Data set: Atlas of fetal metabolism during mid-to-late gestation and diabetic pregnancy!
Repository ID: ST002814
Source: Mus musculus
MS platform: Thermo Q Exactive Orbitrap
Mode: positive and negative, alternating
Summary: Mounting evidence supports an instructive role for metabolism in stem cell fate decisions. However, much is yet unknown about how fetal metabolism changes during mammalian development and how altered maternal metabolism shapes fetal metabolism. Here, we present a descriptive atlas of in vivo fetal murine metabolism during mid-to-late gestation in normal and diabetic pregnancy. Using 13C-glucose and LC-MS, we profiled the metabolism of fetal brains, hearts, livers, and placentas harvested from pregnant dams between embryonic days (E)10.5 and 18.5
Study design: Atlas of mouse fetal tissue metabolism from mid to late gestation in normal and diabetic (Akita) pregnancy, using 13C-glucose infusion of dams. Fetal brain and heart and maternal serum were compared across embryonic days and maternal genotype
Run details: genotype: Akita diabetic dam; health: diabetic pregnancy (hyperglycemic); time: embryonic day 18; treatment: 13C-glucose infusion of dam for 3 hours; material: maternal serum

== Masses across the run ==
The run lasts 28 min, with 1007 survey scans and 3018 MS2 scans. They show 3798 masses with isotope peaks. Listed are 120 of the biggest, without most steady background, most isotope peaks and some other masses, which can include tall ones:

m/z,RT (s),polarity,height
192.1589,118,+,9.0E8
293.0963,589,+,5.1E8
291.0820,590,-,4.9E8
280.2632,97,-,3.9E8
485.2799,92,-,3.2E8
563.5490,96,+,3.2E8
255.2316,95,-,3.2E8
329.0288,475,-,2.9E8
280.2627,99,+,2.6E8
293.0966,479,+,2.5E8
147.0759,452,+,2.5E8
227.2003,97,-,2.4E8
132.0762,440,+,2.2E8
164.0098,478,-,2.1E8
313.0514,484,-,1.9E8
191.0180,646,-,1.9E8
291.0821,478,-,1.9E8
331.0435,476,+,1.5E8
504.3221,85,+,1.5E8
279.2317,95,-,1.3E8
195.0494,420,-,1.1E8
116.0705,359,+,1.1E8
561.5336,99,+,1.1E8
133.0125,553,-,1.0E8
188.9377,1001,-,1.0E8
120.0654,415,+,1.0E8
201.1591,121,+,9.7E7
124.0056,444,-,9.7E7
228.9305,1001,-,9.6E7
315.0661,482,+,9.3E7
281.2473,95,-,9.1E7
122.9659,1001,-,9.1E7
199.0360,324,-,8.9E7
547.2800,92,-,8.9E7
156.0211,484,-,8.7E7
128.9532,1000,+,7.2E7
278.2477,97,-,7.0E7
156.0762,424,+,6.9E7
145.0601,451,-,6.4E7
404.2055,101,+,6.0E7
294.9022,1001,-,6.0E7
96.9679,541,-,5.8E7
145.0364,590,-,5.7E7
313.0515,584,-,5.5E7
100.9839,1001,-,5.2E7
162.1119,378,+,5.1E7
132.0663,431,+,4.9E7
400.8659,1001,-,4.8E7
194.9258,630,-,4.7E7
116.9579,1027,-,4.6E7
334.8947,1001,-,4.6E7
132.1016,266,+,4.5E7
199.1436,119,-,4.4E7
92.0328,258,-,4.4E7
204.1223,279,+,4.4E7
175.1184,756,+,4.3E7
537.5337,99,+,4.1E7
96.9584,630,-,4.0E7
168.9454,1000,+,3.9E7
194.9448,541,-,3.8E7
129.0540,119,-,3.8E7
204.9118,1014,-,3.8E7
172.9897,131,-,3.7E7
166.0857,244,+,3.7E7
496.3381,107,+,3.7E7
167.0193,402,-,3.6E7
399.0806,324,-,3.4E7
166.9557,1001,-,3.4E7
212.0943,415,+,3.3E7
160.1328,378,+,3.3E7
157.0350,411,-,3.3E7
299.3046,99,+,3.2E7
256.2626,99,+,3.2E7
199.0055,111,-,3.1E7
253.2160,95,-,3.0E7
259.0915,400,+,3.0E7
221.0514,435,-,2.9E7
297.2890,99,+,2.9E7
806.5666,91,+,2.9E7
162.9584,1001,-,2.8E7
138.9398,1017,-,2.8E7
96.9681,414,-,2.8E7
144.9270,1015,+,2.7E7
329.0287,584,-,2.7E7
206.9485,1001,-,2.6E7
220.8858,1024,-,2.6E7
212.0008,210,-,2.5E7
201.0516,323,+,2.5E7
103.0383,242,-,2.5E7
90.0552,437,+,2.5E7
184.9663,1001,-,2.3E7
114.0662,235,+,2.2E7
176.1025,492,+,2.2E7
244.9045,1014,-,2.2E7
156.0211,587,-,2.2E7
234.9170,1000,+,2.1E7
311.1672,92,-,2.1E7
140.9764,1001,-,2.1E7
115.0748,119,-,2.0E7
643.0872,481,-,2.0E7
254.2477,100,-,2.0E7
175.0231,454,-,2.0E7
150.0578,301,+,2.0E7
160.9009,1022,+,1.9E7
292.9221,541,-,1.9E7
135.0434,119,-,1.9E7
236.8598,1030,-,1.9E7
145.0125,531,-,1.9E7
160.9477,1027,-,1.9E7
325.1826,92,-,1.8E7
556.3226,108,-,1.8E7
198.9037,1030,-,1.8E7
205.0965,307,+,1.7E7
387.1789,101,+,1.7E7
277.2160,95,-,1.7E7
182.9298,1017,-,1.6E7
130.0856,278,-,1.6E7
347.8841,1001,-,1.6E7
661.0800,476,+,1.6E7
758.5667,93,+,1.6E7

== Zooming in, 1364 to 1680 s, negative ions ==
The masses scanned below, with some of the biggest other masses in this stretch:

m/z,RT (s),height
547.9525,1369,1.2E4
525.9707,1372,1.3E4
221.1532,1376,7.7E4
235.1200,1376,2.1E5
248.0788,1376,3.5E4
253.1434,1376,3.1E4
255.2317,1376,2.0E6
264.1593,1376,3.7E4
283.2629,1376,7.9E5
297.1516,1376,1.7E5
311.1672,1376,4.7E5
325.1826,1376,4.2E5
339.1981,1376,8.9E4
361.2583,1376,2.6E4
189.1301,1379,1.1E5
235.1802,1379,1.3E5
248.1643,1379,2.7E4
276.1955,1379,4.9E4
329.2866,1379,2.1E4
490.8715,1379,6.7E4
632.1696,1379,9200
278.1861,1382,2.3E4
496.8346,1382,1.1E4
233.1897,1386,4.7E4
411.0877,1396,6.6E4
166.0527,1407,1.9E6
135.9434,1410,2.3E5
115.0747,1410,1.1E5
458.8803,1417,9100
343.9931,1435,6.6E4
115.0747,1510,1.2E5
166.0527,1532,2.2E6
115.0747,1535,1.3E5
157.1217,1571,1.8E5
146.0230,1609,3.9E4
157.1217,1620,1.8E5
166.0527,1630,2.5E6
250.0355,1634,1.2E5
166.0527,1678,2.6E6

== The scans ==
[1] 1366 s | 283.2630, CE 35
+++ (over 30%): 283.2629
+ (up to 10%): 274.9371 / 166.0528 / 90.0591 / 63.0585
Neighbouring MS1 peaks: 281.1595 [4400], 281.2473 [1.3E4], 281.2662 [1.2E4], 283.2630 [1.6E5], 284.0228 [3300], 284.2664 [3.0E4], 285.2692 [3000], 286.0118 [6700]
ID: Tentative composition C18H35O2-.

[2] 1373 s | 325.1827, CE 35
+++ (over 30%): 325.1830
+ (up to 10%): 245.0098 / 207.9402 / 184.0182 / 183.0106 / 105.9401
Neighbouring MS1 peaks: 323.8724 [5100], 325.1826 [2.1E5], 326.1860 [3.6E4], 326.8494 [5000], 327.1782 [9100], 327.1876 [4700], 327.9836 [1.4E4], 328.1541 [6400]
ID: Tentatively Dodecylbenzenesulfonic acid, CCCCCCCCCCCCc1ccc(S(=O)(=O)O)cc1 or a related isomer (C18H30O3S, [M-H]-). Likely class: Benzene and substituted derivatives.
Fragment ions: m/z 183.0106 C8H7O3S-; m/z 325.1830 C18H29O3S- precursor

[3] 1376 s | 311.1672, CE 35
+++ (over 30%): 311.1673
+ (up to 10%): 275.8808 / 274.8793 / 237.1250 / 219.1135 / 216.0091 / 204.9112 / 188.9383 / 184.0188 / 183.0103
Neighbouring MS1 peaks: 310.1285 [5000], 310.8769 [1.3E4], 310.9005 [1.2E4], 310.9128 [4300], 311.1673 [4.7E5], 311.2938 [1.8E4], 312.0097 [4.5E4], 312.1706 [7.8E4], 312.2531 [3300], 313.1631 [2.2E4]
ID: Likely formula C17H28O3S ([M-H]-, ion C17H27O3S-). Likely class: Benzene and substituted derivatives.
Possible structures for C17H28O3S [M-H]- (probability): 0.06 C11-LAS, CCCCCCC(CCCC)c1ccc(S(=O)(=O)O)cc1; 0.05 4-undecan-3-ylbenzenesulfonic acid, CCCCCCCCC(CC)c1ccc(S(=O)(=O)O)cc1; 0.04 4-undecan-6-ylbenzenesulfonic acid, CCCCCC(CCCCC)c1ccc(S(=O)(=O)O)cc1; 0.04 4-undecan-2-ylbenzenesulfonic acid, CCCCCCCCCC(C)c1ccc(S(=O)(=O)O)cc1; 0.03 4-undecan-4-ylbenzenesulfonic acid, CCCCCCCC(CCC)c1ccc(S(=O)(=O)O)cc1 (in silico); 0.78 other
Fragment ions: m/z 183.0103 C8H7O3S-; m/z 311.1673 C17H27O3S- precursor

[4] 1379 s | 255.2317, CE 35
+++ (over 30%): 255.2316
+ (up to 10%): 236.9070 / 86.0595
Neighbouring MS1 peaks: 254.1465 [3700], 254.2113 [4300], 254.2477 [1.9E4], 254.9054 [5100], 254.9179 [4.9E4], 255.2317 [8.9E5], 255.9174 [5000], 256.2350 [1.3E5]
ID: Tentative composition C16H31O2-. This scan alone may not settle the call.

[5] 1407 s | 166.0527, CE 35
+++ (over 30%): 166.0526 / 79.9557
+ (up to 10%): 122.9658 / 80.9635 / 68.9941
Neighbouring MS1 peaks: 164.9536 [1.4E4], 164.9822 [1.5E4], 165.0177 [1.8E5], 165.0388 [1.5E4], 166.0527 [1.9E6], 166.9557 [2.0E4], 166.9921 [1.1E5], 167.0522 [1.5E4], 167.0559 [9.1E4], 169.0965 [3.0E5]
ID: Tentative formulas, best first: C5H12NO3S- 0.38.

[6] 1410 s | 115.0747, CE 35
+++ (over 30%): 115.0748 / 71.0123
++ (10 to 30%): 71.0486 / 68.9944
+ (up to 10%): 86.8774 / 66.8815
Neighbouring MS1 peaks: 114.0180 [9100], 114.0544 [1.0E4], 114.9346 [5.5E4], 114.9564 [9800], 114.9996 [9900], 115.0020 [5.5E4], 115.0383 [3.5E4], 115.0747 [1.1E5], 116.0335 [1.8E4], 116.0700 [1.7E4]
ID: Tentative formulas, best first: C6H11O2- 0.66. Top candidate: [M-H]- of C6H12O2. Under C6H11O2-: fragment formulas: 71.0486 C4H7O-, 71.0123 C3H3O2-. The spectrum may be mixed.

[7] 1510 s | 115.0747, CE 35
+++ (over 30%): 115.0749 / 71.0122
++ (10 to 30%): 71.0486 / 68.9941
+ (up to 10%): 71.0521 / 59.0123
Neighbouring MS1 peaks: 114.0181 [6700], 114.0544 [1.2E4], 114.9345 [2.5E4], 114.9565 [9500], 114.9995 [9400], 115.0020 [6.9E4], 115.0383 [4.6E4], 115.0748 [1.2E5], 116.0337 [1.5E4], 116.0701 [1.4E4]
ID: Tentative formulas, best first: C6H11O2- 0.65. Top candidate: [M-H]- of C6H12O2. Under C6H11O2-: peaks explained: 71.0122 C3H3O2-, 59.0123 C2H3O2-. The spectrum may be mixed.

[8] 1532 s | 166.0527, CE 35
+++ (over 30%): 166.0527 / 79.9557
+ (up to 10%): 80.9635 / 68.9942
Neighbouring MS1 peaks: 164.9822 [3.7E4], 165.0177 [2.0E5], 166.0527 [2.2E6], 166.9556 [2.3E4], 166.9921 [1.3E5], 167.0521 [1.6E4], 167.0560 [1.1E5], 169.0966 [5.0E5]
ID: Tentative formulas, best first: C5H12NO3S- 0.50. Top candidate: [M-H]- of C5H13NO3S.

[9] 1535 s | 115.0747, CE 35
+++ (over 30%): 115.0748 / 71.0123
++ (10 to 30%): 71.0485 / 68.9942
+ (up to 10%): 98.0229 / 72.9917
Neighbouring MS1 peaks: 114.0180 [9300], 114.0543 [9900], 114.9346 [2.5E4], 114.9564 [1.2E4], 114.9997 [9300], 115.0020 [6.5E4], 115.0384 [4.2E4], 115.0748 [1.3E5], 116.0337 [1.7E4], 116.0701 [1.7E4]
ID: Tentative formulas, best first: C6H11O2- 0.54. Top candidate: [M-H]- of C6H12O2. Small ions: 71.0123 C3H3O2-. The spectrum may be mixed.

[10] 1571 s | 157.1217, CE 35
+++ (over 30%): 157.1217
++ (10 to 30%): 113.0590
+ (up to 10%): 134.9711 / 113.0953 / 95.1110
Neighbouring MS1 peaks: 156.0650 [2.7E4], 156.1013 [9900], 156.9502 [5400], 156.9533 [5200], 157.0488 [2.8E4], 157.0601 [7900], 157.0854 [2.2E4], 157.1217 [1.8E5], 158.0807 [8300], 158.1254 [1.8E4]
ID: Tentative composition C9H17O2-.

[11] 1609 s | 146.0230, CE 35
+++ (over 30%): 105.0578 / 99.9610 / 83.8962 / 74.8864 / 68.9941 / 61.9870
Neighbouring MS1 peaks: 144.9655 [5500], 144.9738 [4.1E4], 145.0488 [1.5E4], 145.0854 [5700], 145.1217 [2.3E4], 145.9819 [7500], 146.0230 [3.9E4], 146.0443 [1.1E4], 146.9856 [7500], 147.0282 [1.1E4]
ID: Reads as inorganic or metal-containing ion.

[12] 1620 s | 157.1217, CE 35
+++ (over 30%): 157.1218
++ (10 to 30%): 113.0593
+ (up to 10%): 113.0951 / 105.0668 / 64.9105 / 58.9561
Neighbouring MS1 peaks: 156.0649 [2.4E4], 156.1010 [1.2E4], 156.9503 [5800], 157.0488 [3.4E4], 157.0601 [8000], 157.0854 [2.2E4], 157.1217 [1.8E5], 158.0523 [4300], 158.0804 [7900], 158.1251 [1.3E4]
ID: Tentative composition C9H17O2-.
Possible structures for C9H18O2 [M-H]- (probability): 0.35 3,5,5-trimethyl-hexanoic acid, CC(CC(=O)O)CC(C)(C)C; 0.65 other
Fragment ions: m/z 113.0593 C6H9O2-; m/z 157.1218 C9H17O2- precursor

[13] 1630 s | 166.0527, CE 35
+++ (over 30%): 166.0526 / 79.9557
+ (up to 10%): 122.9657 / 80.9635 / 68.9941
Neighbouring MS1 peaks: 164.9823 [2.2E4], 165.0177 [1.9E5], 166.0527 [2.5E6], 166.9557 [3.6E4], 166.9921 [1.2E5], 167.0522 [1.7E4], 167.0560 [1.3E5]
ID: Tentative formulas, best first: C5H12NO3S- 0.51. Top candidate: [M-H]- of C5H13NO3S.

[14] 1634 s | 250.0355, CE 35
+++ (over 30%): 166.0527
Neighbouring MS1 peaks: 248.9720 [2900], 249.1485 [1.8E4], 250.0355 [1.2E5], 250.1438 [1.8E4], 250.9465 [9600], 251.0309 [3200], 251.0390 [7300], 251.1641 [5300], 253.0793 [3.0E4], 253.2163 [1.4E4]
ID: Tentative formulas, best first: C8H12NO6S- 0.41.

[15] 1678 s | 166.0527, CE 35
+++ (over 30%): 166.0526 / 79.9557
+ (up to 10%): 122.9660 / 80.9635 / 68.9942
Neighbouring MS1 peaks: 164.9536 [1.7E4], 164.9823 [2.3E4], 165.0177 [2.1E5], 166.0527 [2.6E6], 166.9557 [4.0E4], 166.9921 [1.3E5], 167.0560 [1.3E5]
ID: Tentative formulas, best first: C5H12NO3S- 0.56. Top candidate: [M-H]- of C5H13NO3S.

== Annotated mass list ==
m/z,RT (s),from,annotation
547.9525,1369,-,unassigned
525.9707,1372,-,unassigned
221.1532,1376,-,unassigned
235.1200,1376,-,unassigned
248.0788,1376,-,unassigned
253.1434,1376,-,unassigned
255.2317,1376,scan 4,tentatively C16H31O2-
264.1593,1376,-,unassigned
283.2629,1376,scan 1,tentatively C18H35O2-
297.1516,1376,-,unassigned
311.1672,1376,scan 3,probably C17H28O3S [M-H]-
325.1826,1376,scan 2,"tentatively Dodecylbenzenesulfonic acid or an isomer, C18H30O3S [M-H]-, usually a lab contaminant"
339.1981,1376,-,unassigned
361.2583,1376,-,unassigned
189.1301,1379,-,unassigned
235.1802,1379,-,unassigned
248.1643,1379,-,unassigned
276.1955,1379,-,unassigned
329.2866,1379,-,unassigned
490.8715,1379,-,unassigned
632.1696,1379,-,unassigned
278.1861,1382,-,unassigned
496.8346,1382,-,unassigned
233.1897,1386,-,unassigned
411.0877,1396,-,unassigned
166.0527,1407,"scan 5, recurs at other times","unassigned (perhaps background, or a peak's tail)"
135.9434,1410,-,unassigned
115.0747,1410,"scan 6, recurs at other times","unassigned (perhaps background, or a peak's tail)"
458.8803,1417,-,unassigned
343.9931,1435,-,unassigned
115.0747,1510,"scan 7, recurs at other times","unassigned (perhaps background, or a peak's tail)"
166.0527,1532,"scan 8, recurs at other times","unassigned (perhaps background, or a peak's tail)"
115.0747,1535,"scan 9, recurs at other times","unassigned (perhaps background, or a peak's tail)"
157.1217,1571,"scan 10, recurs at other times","tentatively C9H17O2- (perhaps background, or a peak's tail)"
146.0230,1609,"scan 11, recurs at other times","probably an inorganic or metal-containing ion (perhaps background, or a peak's tail)"
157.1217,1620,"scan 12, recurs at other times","tentatively C9H17O2- (perhaps background, or a peak's tail)"
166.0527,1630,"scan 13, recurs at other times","unassigned (perhaps background, or a peak's tail)"
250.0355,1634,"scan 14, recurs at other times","unassigned (perhaps background, or a peak's tail)"
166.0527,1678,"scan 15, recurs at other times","unassigned (perhaps background, or a peak's tail)"